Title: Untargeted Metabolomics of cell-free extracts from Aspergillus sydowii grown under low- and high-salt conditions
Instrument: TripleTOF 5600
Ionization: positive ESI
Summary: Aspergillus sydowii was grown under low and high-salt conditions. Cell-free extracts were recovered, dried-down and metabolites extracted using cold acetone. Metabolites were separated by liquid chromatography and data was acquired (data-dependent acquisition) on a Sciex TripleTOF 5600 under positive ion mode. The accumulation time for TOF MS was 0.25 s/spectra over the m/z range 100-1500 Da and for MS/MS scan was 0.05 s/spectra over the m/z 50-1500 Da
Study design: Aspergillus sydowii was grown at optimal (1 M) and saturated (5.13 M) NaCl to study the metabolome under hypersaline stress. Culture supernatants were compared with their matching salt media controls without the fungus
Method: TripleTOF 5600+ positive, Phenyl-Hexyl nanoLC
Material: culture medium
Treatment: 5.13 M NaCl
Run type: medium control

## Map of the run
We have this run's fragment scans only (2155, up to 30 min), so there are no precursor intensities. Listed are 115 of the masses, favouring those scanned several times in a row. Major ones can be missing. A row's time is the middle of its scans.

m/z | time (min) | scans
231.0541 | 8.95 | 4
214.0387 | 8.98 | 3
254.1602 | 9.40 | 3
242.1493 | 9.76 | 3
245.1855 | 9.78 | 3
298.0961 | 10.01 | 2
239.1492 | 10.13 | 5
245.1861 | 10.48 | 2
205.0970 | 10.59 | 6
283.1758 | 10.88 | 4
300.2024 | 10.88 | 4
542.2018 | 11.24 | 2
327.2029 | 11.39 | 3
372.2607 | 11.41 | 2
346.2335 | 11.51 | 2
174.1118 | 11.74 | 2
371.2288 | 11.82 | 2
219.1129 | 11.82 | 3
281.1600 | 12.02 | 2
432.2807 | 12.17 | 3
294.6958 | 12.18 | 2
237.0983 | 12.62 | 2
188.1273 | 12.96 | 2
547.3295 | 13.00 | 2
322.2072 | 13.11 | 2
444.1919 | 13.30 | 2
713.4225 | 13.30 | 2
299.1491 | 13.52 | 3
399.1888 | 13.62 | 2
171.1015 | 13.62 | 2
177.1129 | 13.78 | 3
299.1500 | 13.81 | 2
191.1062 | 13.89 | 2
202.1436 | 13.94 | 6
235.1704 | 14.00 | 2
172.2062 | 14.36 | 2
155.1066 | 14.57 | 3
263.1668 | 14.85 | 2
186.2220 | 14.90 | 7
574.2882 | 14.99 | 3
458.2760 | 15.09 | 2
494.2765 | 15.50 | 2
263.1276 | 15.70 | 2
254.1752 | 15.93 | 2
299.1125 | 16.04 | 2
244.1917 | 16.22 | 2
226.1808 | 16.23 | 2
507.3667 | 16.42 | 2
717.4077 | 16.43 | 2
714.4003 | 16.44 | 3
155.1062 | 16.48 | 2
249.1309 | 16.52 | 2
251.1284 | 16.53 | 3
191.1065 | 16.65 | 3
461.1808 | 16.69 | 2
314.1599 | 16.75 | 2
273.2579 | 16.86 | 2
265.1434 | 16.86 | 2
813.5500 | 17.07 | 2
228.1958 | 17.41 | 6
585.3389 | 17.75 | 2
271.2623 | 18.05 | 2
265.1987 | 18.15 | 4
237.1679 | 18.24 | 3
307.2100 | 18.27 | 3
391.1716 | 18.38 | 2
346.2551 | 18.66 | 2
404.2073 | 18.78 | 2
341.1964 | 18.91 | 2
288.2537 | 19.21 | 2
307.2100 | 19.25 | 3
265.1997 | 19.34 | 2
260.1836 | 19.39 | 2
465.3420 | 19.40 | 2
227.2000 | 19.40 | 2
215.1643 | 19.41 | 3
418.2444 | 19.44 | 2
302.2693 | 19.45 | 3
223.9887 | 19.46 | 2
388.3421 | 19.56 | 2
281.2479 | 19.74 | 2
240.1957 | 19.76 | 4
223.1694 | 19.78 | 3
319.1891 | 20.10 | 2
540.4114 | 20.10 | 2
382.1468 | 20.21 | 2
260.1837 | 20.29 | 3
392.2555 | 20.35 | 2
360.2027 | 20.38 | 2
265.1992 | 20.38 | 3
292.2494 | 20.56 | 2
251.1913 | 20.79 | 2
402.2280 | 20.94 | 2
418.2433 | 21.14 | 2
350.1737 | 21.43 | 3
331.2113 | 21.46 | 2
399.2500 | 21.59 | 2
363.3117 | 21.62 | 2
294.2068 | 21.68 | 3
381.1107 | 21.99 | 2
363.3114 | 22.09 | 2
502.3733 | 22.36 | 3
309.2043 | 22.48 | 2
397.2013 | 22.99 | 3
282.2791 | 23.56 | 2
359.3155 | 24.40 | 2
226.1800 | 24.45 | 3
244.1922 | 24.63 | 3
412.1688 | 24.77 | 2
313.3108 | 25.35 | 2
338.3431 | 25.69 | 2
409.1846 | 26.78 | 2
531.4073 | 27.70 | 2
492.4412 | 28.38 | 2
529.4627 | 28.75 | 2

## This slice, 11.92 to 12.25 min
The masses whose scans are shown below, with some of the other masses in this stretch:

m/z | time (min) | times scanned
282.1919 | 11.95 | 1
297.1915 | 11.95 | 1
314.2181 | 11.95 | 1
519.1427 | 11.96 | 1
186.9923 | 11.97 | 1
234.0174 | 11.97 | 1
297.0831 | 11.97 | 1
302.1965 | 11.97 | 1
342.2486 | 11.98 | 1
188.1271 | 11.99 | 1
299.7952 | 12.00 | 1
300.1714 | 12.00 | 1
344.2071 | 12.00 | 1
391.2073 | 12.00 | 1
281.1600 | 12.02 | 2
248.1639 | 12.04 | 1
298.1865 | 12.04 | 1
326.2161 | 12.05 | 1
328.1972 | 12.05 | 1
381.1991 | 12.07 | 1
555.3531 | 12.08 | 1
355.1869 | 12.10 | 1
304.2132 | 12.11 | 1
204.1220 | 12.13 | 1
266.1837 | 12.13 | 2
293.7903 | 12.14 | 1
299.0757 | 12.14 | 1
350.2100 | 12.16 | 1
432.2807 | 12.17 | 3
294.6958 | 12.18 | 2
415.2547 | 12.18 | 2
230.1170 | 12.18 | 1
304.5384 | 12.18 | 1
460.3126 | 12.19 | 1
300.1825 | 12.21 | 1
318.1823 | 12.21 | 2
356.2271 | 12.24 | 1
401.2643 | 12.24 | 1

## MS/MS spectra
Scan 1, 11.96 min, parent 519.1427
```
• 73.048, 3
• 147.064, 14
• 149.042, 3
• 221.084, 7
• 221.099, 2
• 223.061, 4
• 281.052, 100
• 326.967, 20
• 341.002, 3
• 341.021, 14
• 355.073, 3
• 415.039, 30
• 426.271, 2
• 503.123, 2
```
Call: Reads as siloxane background ion. Estimated probability 0.95.

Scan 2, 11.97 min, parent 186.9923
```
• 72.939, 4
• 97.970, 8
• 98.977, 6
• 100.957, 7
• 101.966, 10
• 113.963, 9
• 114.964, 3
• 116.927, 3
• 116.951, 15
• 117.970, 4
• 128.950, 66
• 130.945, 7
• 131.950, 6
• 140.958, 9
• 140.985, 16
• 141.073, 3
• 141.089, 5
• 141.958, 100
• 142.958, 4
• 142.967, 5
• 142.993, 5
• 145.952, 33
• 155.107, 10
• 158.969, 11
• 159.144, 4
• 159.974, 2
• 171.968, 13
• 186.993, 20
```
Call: Reads as inorganic or metal-containing ion. Estimated probability 0.80.

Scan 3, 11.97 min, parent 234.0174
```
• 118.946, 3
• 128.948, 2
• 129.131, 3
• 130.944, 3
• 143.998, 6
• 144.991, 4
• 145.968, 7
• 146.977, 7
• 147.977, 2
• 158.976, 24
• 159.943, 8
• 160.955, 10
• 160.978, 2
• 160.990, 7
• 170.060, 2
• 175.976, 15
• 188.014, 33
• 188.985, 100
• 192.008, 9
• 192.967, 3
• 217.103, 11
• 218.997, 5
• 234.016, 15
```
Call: Reads as inorganic or metal-containing ion. Estimated probability 0.80.

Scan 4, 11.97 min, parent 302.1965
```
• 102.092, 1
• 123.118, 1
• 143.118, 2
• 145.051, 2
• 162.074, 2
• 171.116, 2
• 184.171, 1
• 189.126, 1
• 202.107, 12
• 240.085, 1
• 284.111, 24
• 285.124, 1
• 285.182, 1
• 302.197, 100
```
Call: Ion formula probably C15H28NO5+. The call may need more than this one scan.

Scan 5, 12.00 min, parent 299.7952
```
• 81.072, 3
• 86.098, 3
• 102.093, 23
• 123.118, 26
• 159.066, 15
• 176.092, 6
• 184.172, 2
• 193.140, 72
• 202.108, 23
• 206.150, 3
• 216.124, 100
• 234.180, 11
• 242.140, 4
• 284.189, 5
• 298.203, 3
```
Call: No formula scored well. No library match.

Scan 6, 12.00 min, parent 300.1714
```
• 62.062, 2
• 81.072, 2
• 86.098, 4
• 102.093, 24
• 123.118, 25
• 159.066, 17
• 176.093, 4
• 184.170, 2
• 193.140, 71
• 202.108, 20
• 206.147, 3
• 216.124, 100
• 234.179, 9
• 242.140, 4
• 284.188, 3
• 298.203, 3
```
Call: By mass alone: 123.118 C9H15+, 102.093 C5H12NO+. No formula scored well. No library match.

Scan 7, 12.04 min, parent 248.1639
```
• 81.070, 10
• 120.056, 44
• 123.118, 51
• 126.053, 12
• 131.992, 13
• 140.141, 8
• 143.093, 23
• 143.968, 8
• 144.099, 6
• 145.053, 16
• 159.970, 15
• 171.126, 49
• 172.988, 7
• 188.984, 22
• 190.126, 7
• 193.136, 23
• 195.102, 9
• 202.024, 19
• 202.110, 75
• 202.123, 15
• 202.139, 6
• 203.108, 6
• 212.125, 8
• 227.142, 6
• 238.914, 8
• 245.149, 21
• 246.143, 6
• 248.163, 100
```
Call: Losses from the precursor: C2H6O to 202.123. By mass alone: 123.118 C9H15+, 81.070 C6H9+. No formula scored well. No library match.

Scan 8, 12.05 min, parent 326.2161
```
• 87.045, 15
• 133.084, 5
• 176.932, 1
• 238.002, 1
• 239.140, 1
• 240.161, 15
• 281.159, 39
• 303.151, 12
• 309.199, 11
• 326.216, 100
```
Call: Losses from the precursor: C2H7N to 281.159. By mass alone: 87.045 C4H7O2+. Tentative formulas, best first: C14H32NO7+ 0.14. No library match.

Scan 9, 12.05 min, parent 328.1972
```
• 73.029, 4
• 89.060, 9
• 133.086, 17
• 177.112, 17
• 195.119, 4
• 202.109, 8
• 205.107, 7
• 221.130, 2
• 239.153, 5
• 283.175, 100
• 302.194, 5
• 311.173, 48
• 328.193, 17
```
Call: [M+NH4]+ of C13H26O8; best candidate, uncertain: O=COCCOCCOCCOCCOCCOCCO. Estimated probability 0.67.
Peaks: 73.029 C3H5O2+; 89.060 C4H9O2+; 133.086 C6H13O3+; 177.112 C8H17O4+; 283.175 C12H27O7+; 311.173 C13H27O8+
Chance of each structure for C13H26O8 [M+NH4]+: 67% O=COCCOCCOCCOCCOCCOCCO; 33% other

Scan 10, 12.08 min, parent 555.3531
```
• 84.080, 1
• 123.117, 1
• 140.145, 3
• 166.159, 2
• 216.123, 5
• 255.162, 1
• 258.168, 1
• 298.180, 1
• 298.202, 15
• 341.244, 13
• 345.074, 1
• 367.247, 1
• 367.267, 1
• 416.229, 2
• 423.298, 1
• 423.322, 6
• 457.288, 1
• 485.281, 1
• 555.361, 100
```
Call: By mass alone: 140.145 C9H18N+, 123.117 C9H15+. No formula scored well. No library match.

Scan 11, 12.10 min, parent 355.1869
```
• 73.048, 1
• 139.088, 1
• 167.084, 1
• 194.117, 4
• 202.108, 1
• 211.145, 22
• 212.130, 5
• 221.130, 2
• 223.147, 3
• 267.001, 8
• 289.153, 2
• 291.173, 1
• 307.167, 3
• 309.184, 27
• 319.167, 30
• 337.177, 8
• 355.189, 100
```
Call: Ion formula probably C17H27N2O6+. Estimated probability 0.69.
Peaks: 194.117 C11H16NO2+; 211.145 C11H19N2O2+; 212.130 C11H18NO3+; 221.130 C12H17N2O2+; 223.147 C12H19N2O2+; 307.167 C16H23N2O4+; 309.184 C16H25N2O4+; 319.167 C17H23N2O4+; 337.177 C17H25N2O5+; 355.189 precursor
Chance of each structure for C17H26N2O6 [M+H]+: 14% CC(C)CC1C(=O)N2CCCC2C2(O)OC(C(=O)O)(C(C)C)C(=O)N12; 3% O=C(O)CC=CCC(=O)NCCCCCNC(=O)CC=CCC(=O)O (in silico); 83% other

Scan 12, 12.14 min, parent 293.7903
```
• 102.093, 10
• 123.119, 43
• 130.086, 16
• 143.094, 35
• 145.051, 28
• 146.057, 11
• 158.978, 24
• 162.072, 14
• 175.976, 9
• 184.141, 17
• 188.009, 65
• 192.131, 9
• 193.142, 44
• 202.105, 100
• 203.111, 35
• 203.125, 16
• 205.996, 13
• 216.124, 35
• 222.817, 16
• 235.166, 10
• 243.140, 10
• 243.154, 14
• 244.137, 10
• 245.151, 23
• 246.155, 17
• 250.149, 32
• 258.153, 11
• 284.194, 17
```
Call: No formula scored well. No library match.

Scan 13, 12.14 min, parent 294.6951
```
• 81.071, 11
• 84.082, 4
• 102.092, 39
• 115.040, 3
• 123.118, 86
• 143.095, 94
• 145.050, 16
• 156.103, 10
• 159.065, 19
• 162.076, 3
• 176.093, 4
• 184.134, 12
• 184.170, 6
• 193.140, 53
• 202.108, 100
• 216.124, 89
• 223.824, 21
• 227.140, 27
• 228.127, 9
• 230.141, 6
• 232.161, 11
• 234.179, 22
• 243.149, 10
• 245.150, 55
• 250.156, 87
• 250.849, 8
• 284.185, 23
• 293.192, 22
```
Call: By mass alone: 81.071 C6H9+. No formula scored well. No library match.

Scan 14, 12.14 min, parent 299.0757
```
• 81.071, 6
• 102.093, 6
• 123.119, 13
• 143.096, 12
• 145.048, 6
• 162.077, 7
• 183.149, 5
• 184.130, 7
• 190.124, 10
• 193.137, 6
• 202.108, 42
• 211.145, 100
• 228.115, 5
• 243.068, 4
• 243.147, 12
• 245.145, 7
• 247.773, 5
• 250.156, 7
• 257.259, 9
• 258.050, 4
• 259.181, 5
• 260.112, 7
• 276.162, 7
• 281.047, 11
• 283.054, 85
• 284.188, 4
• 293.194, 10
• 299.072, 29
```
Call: By mass alone: 81.071 C6H9+. No formula scored well. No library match.

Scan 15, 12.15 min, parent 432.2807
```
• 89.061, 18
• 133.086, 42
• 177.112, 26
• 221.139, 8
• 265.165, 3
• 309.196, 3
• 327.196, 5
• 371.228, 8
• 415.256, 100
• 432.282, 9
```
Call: [M+NH4]+ of C18H38O10, probably Nonaethylene glycol, OCCOCCOCCOCCOCCOCCOCCOCCOCCO. Estimated probability 0.86. Class: Organooxygen compounds.
Peaks: 89.061 C4H9O2+ (piece *CCOCCO); 133.086 C6H13O3+ (piece *CCOCCOCCO); 177.112 C8H17O4+ (piece *CCOCCOCCOCCO); 221.139 C10H21O5+ (piece *CCOCCOCCOCCOCCO); 371.228 C16H35O9+ (piece *OCCOCCOCCOCCOCCOCCOCCOCCO); 415.256 C18H39O10+; 432.282 precursor
Chance of each structure for C18H38O10 [M+NH4]+: 86% Nonaethylene glycol, OCCOCCOCCOCCOCCOCCOCCOCCOCCO; 14% other

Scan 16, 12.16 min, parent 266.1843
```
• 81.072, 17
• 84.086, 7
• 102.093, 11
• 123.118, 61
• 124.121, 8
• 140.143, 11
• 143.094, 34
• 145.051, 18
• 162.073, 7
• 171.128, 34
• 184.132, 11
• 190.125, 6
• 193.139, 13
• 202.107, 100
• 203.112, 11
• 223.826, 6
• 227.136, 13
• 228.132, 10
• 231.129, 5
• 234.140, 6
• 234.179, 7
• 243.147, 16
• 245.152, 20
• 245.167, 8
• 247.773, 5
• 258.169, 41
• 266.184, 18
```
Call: By mass alone: 140.143 C9H18N+, 123.118 C9H15+, 102.093 C5H12NO+. No formula scored well. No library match.

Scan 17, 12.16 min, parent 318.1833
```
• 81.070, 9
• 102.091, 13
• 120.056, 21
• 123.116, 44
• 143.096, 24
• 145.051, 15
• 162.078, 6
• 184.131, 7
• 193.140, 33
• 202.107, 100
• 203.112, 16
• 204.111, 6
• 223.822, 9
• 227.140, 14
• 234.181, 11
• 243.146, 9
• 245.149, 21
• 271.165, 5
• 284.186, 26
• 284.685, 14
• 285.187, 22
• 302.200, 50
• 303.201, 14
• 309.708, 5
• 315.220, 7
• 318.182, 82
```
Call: Ion formula probably C17H24N3O3+. This scan alone may not settle the call. Some main peaks are unassigned, so the spectrum may be mixed.

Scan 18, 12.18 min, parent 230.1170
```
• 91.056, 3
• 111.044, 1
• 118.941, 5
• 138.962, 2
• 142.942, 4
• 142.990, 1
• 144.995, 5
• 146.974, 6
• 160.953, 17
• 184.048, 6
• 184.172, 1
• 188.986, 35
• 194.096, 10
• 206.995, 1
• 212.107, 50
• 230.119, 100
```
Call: Ion formula probably C14H16NO2+. The call may need more than this one scan.

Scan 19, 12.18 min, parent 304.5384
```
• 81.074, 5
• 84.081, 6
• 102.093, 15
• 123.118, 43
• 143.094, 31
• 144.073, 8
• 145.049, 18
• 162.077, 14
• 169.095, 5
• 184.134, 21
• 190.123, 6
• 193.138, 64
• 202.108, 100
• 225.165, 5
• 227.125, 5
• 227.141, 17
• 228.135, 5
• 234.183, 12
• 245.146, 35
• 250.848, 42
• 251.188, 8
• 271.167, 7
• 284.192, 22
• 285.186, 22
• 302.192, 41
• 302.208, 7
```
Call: By mass alone: 102.093 C5H12NO+, 84.081 C5H10N+. No formula scored well. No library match.

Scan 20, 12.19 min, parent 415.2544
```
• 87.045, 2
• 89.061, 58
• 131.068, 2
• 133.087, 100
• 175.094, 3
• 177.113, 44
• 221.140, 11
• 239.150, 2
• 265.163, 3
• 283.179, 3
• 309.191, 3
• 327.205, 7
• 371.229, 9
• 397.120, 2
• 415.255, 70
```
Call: Comes out with scan 15, and the two masses fit one molecule, C18H38O10, as [M+NH4]+ there and [M+H]+ here. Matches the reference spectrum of Nonaethylene glycol. Formula C18H38O10, ion [M+H]+, structure OCCOCCOCCOCCOCCOCCOCCOCCOCCO. Isomers are not excluded. Class: Organic oxygen compounds > Organooxygen compounds.
Peaks: 87.045 C4H7O2+; 89.061 C4H9O2+ (piece *CCOCCO); 133.087 C6H13O3+ (piece *CCOCCOCCO); 177.113 C8H17O4+ (piece *CCOCCOCCOCCO); 221.140 C10H21O5+ (piece *CCOCCOCCOCCOCCO); 239.150 C10H23O6+ (piece *OCCOCCOCCOCCOCCO); 309.191 C14H29O7+ (piece *CCOCCOCCOCCOCCOCCOCCO); 327.205 C14H31O8+ (piece *OCCOCCOCCOCCOCCOCCOCCO); 371.229 C16H35O9+; 415.255 precursor

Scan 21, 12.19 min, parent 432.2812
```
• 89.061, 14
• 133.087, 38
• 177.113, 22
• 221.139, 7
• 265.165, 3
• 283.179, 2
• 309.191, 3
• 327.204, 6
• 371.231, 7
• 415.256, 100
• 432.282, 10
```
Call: [M+NH4]+ of C18H38O10, probably Nonaethylene glycol, OCCOCCOCCOCCOCCOCCOCCOCCOCCO. Estimated probability 0.86. Class: Organooxygen compounds.
Peaks: 89.061 C4H9O2+ (piece *CCOCCO); 133.087 C6H13O3+ (piece *CCOCCOCCO); 177.113 C8H17O4+ (piece *CCOCCOCCOCCO); 221.139 C10H21O5+ (piece *CCOCCOCCOCCOCCO); 327.204 C14H31O8+ (piece *OCCOCCOCCOCCOCCOCCOCCO); 371.231 C16H35O9+ (piece *OCCOCCOCCOCCOCCOCCOCCOCCO); 415.256 C18H39O10+; 432.282 precursor
Chance of each structure for C18H38O10 [M+NH4]+: 86% Nonaethylene glycol, OCCOCCOCCOCCOCCOCCOCCOCCOCCO; 14% other

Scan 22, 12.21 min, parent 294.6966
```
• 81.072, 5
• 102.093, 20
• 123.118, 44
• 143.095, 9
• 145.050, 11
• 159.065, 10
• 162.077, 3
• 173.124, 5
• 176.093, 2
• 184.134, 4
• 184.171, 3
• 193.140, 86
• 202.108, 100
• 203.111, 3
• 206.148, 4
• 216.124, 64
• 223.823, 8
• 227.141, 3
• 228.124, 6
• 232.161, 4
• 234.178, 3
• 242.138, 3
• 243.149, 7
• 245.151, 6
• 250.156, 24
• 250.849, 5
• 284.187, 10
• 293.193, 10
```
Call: No formula scored well. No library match.

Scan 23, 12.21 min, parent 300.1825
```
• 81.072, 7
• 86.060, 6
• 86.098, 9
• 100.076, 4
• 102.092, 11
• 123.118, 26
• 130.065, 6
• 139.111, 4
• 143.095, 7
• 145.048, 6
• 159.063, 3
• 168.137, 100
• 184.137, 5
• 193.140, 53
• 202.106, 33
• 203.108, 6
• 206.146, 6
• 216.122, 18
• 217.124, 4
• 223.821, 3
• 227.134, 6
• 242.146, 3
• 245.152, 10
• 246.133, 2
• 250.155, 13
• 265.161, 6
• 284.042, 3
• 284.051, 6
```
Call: By mass alone: 123.118 C9H15+, 86.060 C4H8NO+. No formula scored well. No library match.

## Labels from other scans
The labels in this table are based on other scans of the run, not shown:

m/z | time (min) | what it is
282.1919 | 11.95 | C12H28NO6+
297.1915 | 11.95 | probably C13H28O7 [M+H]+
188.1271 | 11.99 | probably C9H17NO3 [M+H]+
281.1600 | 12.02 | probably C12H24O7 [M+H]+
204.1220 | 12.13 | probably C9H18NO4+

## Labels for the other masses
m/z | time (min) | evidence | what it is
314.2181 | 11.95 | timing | probably [M+NH4]+ of the molecule that gives 297.1915 (C13H28O7)
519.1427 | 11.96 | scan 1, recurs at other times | probably a siloxane background ion (perhaps background, or a peak's tail)
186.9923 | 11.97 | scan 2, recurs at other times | probably an inorganic or metal-containing ion (perhaps background, or a peak's tail)
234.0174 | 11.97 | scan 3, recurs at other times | probably an inorganic or metal-containing ion (perhaps background, or a peak's tail)
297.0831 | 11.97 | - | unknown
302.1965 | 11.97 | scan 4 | tentatively C15H28NO5+
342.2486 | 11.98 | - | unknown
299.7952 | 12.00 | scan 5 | unknown
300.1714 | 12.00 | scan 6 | unknown
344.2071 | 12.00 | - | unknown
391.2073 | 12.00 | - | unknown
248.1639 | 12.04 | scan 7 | unknown
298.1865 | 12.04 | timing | probably [M+NH4]+ of the molecule that gives 281.1600 (C12H24O7)
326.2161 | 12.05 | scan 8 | unknown
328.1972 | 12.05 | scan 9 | tentatively O=COCCOCCOCCOCCOCCOCCO, C13H26O8 [M+NH4]+, usually a lab contaminant
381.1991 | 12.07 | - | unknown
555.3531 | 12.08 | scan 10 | unknown
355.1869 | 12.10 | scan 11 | tentatively C17H27N2O6+
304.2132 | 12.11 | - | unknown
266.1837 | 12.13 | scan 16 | unknown
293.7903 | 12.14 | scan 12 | unknown
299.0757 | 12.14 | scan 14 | unknown
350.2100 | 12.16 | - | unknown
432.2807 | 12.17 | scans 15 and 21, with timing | probably [M+NH4]+ of the molecule that gives 415.2547 (putatively Nonaethylene glycol), usually a lab contaminant
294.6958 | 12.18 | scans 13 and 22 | unknown
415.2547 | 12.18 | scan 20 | putatively Nonaethylene glycol, C18H38O10 [M+H]+, usually a lab contaminant
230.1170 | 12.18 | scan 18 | tentatively C14H16NO2+
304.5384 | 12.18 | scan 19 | unknown
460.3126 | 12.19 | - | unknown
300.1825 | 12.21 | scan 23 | unknown
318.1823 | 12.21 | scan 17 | tentatively C17H24N3O3+ (the spectrum may be mixed)
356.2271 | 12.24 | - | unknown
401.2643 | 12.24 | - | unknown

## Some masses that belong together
- At 11.95 min, 2 masses probably come from one molecule, C13H28O7: 297.1915 [M+H]+ and 314.2181 [M+NH4]+.
- At 12.02 min, 2 masses probably come from one molecule, C12H24O7: 281.1600 [M+H]+ and 298.1865 [M+NH4]+.
- At 12.18 min, 2 masses probably come from one molecule, putatively Nonaethylene glycol (C18H38O10), usually a lab contaminant: 415.2547 [M+H]+ and 432.2807 [M+NH4]+.